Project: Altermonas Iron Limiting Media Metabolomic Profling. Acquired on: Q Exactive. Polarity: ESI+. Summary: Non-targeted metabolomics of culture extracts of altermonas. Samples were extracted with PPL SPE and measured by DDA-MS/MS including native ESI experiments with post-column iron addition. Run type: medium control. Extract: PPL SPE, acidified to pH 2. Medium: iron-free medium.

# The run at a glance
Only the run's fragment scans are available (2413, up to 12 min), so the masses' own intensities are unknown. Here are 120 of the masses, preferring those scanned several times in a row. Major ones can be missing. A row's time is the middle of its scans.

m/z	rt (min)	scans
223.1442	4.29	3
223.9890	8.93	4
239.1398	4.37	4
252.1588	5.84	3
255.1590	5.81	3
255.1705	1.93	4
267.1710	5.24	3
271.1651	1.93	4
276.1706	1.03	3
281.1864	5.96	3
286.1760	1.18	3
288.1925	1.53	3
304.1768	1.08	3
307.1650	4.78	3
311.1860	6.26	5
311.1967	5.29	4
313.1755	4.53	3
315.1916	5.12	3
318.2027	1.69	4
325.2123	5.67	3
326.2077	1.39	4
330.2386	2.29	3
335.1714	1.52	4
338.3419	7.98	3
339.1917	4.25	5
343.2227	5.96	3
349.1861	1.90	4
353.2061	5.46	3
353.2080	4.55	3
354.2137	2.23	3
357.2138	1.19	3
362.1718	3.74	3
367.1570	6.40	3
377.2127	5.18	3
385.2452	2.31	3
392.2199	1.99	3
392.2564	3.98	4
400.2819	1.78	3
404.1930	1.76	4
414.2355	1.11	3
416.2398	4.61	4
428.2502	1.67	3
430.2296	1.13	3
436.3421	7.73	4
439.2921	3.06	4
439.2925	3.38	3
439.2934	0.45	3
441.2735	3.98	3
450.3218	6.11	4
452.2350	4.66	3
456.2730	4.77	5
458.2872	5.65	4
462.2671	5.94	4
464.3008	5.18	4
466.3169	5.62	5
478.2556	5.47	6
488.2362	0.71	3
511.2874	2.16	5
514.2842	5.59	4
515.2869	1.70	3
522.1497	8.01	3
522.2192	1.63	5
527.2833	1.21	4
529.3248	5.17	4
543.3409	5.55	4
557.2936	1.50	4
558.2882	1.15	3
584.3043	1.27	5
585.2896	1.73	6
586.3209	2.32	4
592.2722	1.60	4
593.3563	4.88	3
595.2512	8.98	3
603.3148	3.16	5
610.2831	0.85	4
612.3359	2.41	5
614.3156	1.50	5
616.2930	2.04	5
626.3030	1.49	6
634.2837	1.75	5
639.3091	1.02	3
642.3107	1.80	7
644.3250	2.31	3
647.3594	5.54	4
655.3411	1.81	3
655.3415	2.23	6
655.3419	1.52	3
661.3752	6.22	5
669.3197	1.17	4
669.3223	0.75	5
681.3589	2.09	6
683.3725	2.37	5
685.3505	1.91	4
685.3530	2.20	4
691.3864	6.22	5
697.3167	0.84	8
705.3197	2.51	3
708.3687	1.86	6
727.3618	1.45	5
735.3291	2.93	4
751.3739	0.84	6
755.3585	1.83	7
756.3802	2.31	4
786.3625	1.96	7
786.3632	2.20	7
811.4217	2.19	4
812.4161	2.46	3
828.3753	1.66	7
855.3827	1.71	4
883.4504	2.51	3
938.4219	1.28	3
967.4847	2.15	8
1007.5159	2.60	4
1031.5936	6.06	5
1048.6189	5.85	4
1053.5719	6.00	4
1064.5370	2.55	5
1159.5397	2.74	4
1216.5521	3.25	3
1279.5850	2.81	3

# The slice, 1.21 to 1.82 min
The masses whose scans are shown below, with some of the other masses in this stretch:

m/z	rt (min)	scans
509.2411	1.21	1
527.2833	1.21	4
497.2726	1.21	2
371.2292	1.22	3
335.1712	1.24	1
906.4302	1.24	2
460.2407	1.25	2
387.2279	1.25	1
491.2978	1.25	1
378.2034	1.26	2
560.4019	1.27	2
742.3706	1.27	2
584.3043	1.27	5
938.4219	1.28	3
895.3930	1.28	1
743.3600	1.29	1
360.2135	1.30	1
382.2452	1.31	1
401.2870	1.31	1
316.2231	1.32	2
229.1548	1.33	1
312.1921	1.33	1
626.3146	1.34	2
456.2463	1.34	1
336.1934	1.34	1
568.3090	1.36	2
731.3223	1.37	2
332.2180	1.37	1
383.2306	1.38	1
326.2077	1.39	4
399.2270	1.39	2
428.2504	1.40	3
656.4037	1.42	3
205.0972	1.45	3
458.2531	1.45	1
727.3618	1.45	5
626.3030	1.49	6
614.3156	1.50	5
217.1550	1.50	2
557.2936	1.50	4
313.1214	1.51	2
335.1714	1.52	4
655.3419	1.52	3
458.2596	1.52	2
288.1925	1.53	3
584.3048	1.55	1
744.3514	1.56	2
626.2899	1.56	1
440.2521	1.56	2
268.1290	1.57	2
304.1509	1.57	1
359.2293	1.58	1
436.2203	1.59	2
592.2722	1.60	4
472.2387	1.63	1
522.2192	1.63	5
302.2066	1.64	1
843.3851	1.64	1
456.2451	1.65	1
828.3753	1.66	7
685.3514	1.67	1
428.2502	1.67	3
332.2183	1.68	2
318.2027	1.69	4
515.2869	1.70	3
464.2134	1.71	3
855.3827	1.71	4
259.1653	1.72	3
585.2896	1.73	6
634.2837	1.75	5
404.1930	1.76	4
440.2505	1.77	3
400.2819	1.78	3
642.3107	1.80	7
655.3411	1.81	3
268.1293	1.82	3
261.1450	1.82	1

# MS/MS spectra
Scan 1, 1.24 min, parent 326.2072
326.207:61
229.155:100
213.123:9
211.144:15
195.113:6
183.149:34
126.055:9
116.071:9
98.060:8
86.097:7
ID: Ion C16H28N3O4+, likely [M+H]+ of C16H27N3O4; structure open. Estimated probability 0.97. Class: Polypeptides.
Structure candidates for C16H27N3O4 [M+H]+, most likely first:
0.20 Pro-Ile-Pro, CCC(C)C(NC(=O)C1CCCN1)C(=O)N1CCCC1C(=O)O
0.11 Pro-Pro-Ile, CCC(C)C(NC(=O)C1CCCN1C(=O)C1CCCN1)C(=O)O
0.08 Pro-Leu-Pro, CC(C)CC(NC(=O)C1CCCN1)C(=O)N1CCCC1C(=O)O
0.05 Pro-Pro-Leu, CC(C)CC(NC(=O)C1CCCN1C(=O)C1CCCN1)C(=O)O
0.56 something else

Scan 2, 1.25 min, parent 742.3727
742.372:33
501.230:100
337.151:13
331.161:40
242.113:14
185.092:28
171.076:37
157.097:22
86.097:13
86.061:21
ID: Low-mass fragments fit 171.076 C7H11N2O3+, 86.097 C5H12N+, 86.061 C4H8NO+.

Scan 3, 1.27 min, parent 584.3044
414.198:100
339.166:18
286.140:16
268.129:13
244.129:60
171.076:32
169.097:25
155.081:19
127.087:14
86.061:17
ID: Assigned ions: 414.198 C17H28N5O7+, 244.129 C10H18N3O4+. Ion formula probably C25H42N7O9+. Estimated probability 0.64.

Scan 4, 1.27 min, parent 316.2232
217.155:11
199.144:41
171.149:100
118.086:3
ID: [M+H]+ of C15H29N3O4; a weak lead is CC(C)C(N)C(=O)NC(C(=O)NC(C(=O)O)C(C)C)C(C)C or something close to it. Estimated probability 0.51.
Structure candidates for C15H29N3O4 [M+H]+, most likely first:
0.44 CC(C)C(N)C(=O)NC(C(=O)NC(C(=O)O)C(C)C)C(C)C
0.56 something else

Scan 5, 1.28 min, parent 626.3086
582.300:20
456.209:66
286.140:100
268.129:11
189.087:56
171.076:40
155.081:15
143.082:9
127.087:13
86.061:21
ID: Low-mass fragments fit 171.076 C7H11N2O3+, 143.082 C6H11N2O2+, 86.061 C4H8NO+.

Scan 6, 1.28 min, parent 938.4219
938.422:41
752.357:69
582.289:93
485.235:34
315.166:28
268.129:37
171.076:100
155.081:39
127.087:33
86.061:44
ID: Assigned ions: 171.076 C7H11N2O3+, 155.081 C7H11N2O2+, 127.087 C6H11N2O+, 86.061 C4H8NO+. Ion formula probably C39H60N11O16+. Estimated probability 0.67.

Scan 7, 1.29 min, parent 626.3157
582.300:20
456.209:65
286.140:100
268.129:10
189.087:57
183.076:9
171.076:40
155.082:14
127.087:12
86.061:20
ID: Ion C27H44N7O10+, likely [M+H]+ of C27H43N7O10; structure open. Estimated probability 0.85.

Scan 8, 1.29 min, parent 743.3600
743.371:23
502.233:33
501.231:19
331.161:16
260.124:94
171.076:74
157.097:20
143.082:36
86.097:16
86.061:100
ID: Low-mass fragments fit 171.076 C7H11N2O3+, 143.082 C6H11N2O2+, 86.097 C5H12N+, 86.061 C4H8NO+.

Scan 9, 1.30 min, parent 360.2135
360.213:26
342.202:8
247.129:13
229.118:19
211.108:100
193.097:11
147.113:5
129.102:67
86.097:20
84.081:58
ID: Ion C16H30N3O6+, likely [M+H]+ of C16H29N3O6; structure open. Estimated probability 0.73.

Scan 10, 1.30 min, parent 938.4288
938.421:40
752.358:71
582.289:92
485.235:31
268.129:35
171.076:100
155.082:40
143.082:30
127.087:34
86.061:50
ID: Ion formula probably C39H60N11O16+. Estimated probability 0.67.

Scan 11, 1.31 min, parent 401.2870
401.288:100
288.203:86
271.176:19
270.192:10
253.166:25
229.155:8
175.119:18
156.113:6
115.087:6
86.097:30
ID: Fragments: 288.203 C12H26N5O3+, 253.166 C12H21N4O2+, 86.097 C5H12N+. [M+H]+ of C18H36N6O4; a weak lead is Ile-Arg-Leu, CCC(C)C(N)C(=O)NC(CCCN=C(N)N)C(=O)NC(CC(C)C)C(=O)O or something close to it. Estimated probability 0.52. Class: Polypeptides.

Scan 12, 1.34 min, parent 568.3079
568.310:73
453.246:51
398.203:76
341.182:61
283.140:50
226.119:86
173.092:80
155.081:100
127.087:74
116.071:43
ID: Ion C25H42N7O8+, likely [M+H]+ of C25H41N7O8; structure open. Estimated probability 0.78.

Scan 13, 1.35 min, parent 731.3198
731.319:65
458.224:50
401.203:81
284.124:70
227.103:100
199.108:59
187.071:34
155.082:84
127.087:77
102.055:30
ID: Ion C29H47N8O14+, likely [M+H]+ of C29H46N8O14; structure open. Estimated probability 0.84.
Structure candidates for C29H46N8O14 [M+H]+, most likely first:
0.17 CC(C)C(NC(=O)CNC(=O)C(CCC(=O)O)NC(=O)C1CCCN1C(=O)CNC(=O)C(CCC(=O)O)NC(=O)C(CO)NC(=O)CN)C(=O)O (in silico)
0.83 something else

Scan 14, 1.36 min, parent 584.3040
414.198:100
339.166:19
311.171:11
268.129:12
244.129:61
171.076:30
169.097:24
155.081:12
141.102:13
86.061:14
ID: Ion formula probably C25H42N7O9+. Estimated probability 0.64.

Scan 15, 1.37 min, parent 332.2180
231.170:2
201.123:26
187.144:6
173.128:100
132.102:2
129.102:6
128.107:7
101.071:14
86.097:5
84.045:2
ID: Peaks explained: 201.123 C9H17N2O3+, 173.128 C8H17N2O2+, 101.071 C4H9N2O+. Ion C15H30N3O5+, likely [M+H]+ of C15H29N3O5; structure open. Estimated probability 0.98.
Structure candidates for C15H29N3O5 [M+H]+, most likely first:
0.21 Thr-Val-Leu, CC(C)CC(NC(=O)C(NC(=O)C(N)C(C)O)C(C)C)C(=O)O
0.09 Thr-Val-Ile, CCC(C)C(NC(=O)C(NC(=O)C(N)C(C)O)C(C)C)C(=O)O
0.70 something else

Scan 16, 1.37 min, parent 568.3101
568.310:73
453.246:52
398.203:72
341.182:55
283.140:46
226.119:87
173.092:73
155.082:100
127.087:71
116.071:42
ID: Ion C25H42N7O8+, likely [M+H]+ of C25H41N7O8; structure open. Estimated probability 0.78.

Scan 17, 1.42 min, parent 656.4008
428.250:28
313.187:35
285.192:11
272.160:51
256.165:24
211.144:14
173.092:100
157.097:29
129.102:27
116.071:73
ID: Low-mass fragments fit 173.092 C7H13N2O3+, 116.071 C5H10NO2+.

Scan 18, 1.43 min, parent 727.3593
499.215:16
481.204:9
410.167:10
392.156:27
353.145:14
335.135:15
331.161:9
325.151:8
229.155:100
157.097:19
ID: Peaks explained: 392.156 C16H26NO10+, 229.155 C11H21N2O3+. C30H55N4O16+ fits the precursor's mass; [M+H]+ of C30H54N4O16. Structure not assigned.

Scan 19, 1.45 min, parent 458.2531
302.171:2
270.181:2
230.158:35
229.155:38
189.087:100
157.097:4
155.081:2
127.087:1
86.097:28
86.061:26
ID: Low-mass fragments fit 86.097 C5H12N+, 86.061 C4H8NO+.

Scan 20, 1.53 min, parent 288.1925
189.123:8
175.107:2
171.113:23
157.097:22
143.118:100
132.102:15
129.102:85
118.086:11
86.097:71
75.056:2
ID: Ion C13H26N3O4+, likely [M+H]+ of C13H25N3O4; structure open. Estimated probability 0.98.
Structure candidates for C13H25N3O4 [M+H]+, most likely first:
0.10 Gly-Val-Leu, CC(C)CC(NC(=O)C(NC(=O)CN)C(C)C)C(=O)O
0.08 Gly-Leu-Val, CC(C)CC(NC(=O)CN)C(=O)NC(C(=O)O)C(C)C
0.07 Leu-Gly-Val, CC(C)CC(N)C(=O)NCC(=O)NC(C(=O)O)C(C)C
0.06 Gly-Ile-Val, CCC(C)C(NC(=O)CN)C(=O)NC(C(=O)O)C(C)C
0.05 Gly-Val-Ile, CCC(C)C(NC(=O)C(NC(=O)CN)C(C)C)C(=O)O
0.64 something else

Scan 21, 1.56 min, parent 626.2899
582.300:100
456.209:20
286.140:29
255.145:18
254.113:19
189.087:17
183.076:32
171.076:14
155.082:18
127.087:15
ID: Neutral losses: CO2 to 582.300. Low-mass fragments fit 171.076 C7H11N2O3+.

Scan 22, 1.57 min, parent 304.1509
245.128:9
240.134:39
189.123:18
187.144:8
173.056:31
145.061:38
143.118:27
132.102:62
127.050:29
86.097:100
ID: Ion C12H22N3O6+, likely [M+H]+ of C12H21N3O6; structure open. Estimated probability 1.00.
Structure candidates for C12H21N3O6 [M+H]+, most likely first:
0.17 Asp-Gly-Leu, CC(C)CC(NC(=O)CNC(=O)C(N)CC(=O)O)C(=O)O
0.09 Asp-Gly-Ile, CCC(C)C(NC(=O)CNC(=O)C(N)CC(=O)O)C(=O)O
0.74 something else

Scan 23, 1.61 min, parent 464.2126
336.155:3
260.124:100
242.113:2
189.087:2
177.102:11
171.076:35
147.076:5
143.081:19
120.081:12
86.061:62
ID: Ion C21H30N5O7+, likely [M+H]+ of C21H29N5O7; structure open. Estimated probability 0.99. Class: Carboxylic acids and derivatives.
Structure candidates for C21H29N5O7 [M+H]+, most likely first:
0.22 CC(NC(=O)CNC(=O)C1CC(O)CN1C(=O)C(Cc1ccccc1)NC(=O)CN)C(=O)O (in silico)
0.78 something else

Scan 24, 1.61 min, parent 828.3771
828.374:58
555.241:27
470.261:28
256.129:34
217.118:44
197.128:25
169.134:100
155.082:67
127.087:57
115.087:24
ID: Fragments: 217.118 C9H17N2O4+, 169.134 C9H17N2O+, 155.082 C7H11N2O2+, 127.087 C6H11N2O+. Ion formula probably C34H54N9O15+. Estimated probability 0.59.

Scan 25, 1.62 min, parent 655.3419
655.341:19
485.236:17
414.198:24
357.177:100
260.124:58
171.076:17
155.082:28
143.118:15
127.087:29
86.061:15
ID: Ion formula probably C28H47N8O10+. Estimated probability 0.58.

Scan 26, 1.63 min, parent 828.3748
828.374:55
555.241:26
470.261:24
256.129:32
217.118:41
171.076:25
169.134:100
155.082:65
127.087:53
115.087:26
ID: Ion formula probably C34H54N9O15+. Estimated probability 0.59.

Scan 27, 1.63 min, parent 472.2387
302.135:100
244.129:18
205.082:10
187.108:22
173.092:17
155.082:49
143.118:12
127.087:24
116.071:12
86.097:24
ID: Fragments: 302.135 C12H20N3O6+, 155.082 C7H11N2O2+, 127.087 C6H11N2O+, 86.097 C5H12N+. Ion C20H34N5O8+, likely [M+H]+ of C20H33N5O8; structure open. Estimated probability 0.94.
Structure candidates for C20H33N5O8 [M+H]+, most likely first:
0.05 CCC(C)C(NC(=O)CN)C(=O)N1CCCC1C(=O)NCC(=O)NC(CCC(=O)O)C(=O)O (in silico)
0.05 CC(C)CC(NC(=O)CN)C(=O)N1CCCC1C(=O)NCC(=O)NC(CCC(=O)O)C(=O)O (in silico)
0.90 something else

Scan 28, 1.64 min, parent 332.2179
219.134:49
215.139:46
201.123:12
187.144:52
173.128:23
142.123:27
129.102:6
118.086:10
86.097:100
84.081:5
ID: Fragments: 187.144 C9H19N2O2+, 86.097 C5H12N+. Ion C15H30N3O5+, likely [M+H]+ of C15H29N3O5; structure open. Estimated probability 1.00. Class: Polypeptides.
Structure candidates for C15H29N3O5 [M+H]+, most likely first:
0.28 Ile-Thr-Val, CCC(C)C(N)C(=O)NC(C(=O)NC(C(=O)O)C(C)C)C(C)O
0.18 Leu-Thr-Val, CC(C)CC(N)C(=O)NC(C(=O)NC(C(=O)O)C(C)C)C(C)O
0.54 something else

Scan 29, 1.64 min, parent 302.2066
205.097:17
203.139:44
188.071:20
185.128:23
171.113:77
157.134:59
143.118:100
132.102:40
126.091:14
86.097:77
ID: Ion C14H28N3O4+, likely [M+H]+ of C14H27N3O4; structure open. Estimated probability 0.97.
Structure candidates for C14H27N3O4 [M+H]+, most likely first:
0.09 Ala-Val-Leu, CC(C)CC(NC(=O)C(NC(=O)C(C)N)C(C)C)C(=O)O
0.06 Ala-Val-Ile, CCC(C)C(NC(=O)C(NC(=O)C(C)N)C(C)C)C(=O)O
0.85 something else

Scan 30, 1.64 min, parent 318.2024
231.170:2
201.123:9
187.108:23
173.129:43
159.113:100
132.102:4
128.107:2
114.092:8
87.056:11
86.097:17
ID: Ion C14H28N3O5+, likely [M+H]+ of C14H27N3O5; structure open. Estimated probability 0.98.
Structure candidates for C14H27N3O5 [M+H]+, most likely first:
0.25 Ser-Val-Leu, CC(C)CC(NC(=O)C(NC(=O)C(N)CO)C(C)C)C(=O)O
0.12 Ser-Val-Ile, CCC(C)C(NC(=O)C(NC(=O)C(N)CO)C(C)C)C(=O)O
0.63 something else

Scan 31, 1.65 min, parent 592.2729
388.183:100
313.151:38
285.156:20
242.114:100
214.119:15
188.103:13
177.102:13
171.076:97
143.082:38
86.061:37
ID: Peaks explained: 388.183 C15H26N5O7+, 214.119 C9H16N3O3+, 177.102 C10H13N2O+, 171.076 C7H11N2O3+, 143.082 C6H11N2O2+, 86.061 C4H8NO+. Ion C26H38N7O9+, likely [M+H]+ of C26H37N7O9; structure open. Estimated probability 0.82.
Structure candidates for C26H37N7O9 [M+H]+, most likely first:
0.15 CC(NC(=O)CNC(=O)C1CC(O)CN1C(=O)C(Cc1ccccc1)NC(=O)CN)C(=O)NC(C)C(=O)NCC(=O)O (in silico)
0.85 something else

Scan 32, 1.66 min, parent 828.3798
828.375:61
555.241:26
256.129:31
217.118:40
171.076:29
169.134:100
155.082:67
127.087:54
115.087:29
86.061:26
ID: Assigned ions: 169.134 C9H17N2O+, 155.082 C7H11N2O2+. Ion formula probably C34H54N9O15+. Estimated probability 0.59.

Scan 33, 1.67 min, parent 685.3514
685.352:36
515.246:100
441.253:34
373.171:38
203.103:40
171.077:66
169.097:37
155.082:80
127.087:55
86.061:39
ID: Low-mass fragments fit 171.077 C7H11N2O3+, 86.061 C4H8NO+.

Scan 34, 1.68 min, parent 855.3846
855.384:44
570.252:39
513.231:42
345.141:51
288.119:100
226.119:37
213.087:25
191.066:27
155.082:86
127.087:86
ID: Unassigned.

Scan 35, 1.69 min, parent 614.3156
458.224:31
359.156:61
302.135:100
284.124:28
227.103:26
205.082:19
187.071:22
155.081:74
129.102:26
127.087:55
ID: Ion C26H44N7O10+, likely [M+H]+ of C26H43N7O10; structure open. Estimated probability 0.84. Class: Polypeptides. This scan alone may not settle the call.

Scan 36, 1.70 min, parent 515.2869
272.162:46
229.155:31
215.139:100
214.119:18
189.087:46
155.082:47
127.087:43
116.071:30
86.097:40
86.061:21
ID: Low-mass fragments fit 116.071 C5H10NO2+, 86.097 C5H12N+, 86.061 C4H8NO+. Ranked ion formulas (unconfirmed): C27H39N4O6+, score 0.20.

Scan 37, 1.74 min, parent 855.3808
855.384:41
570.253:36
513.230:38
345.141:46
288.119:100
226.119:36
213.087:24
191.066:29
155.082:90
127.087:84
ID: Ion formula probably C36H56N9O13S+. The selected precursor is its M+1 isotope peak. Estimated probability 0.52.

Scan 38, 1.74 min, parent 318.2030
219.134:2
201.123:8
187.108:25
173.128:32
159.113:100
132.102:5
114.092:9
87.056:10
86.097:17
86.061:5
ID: Ion C14H28N3O5+, likely [M+H]+ of C14H27N3O5; structure open. Estimated probability 0.98.
Structure candidates for C14H27N3O5 [M+H]+, most likely first:
0.25 Ser-Val-Leu, CC(C)CC(NC(=O)C(NC(=O)C(N)CO)C(C)C)C(=O)O
0.12 Ser-Val-Ile, CCC(C)C(NC(=O)C(NC(=O)C(N)CO)C(C)C)C(=O)O
0.63 something else

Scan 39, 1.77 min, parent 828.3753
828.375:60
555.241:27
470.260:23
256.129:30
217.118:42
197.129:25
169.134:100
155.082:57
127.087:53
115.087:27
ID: Fragment formulas: 169.134 C9H17N2O+, 155.082 C7H11N2O2+. Ion formula probably C34H54N9O15+. Estimated probability 0.59.

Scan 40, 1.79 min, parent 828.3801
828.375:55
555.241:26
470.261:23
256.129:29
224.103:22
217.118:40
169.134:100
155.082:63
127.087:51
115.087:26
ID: Fragment formulas: 169.134 C9H17N2O+, 155.082 C7H11N2O2+. Ion formula probably C34H54N9O15+. Estimated probability 0.59.

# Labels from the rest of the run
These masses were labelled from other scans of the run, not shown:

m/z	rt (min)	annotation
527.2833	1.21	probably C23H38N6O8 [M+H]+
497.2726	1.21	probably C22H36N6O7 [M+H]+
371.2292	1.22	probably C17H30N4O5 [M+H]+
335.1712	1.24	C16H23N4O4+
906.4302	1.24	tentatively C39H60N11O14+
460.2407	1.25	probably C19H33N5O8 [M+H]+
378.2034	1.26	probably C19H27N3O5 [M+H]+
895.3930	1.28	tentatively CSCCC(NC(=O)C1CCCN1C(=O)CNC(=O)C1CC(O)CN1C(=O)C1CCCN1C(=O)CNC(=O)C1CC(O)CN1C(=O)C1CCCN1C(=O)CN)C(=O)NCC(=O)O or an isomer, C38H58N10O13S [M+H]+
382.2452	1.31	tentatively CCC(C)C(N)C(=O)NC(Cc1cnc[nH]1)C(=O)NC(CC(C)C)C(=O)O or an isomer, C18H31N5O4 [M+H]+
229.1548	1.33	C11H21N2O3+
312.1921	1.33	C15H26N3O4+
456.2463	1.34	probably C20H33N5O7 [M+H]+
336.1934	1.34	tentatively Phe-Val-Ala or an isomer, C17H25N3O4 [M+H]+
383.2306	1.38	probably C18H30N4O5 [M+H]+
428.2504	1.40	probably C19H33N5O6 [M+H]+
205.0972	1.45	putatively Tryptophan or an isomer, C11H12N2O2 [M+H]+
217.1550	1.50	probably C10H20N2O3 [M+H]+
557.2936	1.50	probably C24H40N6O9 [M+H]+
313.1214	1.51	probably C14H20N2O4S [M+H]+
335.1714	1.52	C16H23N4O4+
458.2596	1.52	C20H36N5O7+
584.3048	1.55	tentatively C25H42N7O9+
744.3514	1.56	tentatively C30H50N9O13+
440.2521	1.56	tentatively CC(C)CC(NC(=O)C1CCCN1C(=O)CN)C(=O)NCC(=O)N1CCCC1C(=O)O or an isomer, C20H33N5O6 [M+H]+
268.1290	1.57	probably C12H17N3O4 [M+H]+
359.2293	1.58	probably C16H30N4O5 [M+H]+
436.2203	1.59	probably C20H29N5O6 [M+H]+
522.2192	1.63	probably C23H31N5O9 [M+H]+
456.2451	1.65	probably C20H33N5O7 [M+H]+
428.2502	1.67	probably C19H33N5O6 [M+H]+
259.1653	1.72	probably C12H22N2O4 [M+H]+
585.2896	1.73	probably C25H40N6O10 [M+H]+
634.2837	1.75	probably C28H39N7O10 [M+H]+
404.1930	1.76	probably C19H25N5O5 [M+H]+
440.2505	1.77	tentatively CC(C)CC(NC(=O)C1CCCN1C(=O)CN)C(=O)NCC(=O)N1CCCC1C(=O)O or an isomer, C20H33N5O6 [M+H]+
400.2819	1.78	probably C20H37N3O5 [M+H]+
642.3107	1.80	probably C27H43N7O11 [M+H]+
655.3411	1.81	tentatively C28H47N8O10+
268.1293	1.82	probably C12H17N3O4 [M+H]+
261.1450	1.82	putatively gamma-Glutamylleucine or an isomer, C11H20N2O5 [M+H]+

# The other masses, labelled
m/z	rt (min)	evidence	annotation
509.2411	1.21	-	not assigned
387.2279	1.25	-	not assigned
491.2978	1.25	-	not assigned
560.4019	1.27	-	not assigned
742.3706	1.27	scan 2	not assigned
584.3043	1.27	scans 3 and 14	tentatively C25H42N7O9+
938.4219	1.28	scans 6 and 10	tentatively C39H60N11O16+
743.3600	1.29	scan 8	not assigned
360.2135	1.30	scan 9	probably C16H29N3O6 [M+H]+
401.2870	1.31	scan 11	tentatively Ile-Arg-Leu or an isomer, C18H36N6O4 [M+H]+
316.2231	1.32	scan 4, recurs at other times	tentatively CC(C)C(N)C(=O)NC(C(=O)NC(C(=O)O)C(C)C)C(C)C or an isomer, C15H29N3O4 [M+H]+ (perhaps background, or a peak's tail)
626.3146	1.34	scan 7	probably C27H43N7O10 [M+H]+
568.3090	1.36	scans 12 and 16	probably C25H41N7O8 [M+H]+
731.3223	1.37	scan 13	probably C29H46N8O14 [M+H]+
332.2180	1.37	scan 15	probably C15H29N3O5 [M+H]+
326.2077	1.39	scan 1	probably C16H27N3O4 [M+H]+
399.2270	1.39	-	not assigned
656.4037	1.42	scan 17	not assigned
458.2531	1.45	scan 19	not assigned
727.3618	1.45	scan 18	probably C30H54N4O16 [M+H]+
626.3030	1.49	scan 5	not assigned
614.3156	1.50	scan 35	probably C26H43N7O10 [M+H]+
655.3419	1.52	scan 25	tentatively C28H47N8O10+
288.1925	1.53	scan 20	probably C13H25N3O4 [M+H]+
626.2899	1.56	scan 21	not assigned
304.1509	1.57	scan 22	probably C12H21N3O6 [M+H]+
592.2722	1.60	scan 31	probably C26H37N7O9 [M+H]+
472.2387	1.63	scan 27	probably C20H33N5O8 [M+H]+
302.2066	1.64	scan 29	probably C14H27N3O4 [M+H]+
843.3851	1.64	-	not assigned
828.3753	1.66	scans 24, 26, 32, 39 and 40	tentatively C34H54N9O15+
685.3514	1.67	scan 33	not assigned
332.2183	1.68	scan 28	probably C15H29N3O5 [M+H]+
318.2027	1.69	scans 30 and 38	probably C14H27N3O5 [M+H]+
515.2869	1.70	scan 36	not assigned
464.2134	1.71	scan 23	probably C21H29N5O7 [M+H]+
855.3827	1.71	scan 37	perhaps an isotope peak of C36H56N9O13S+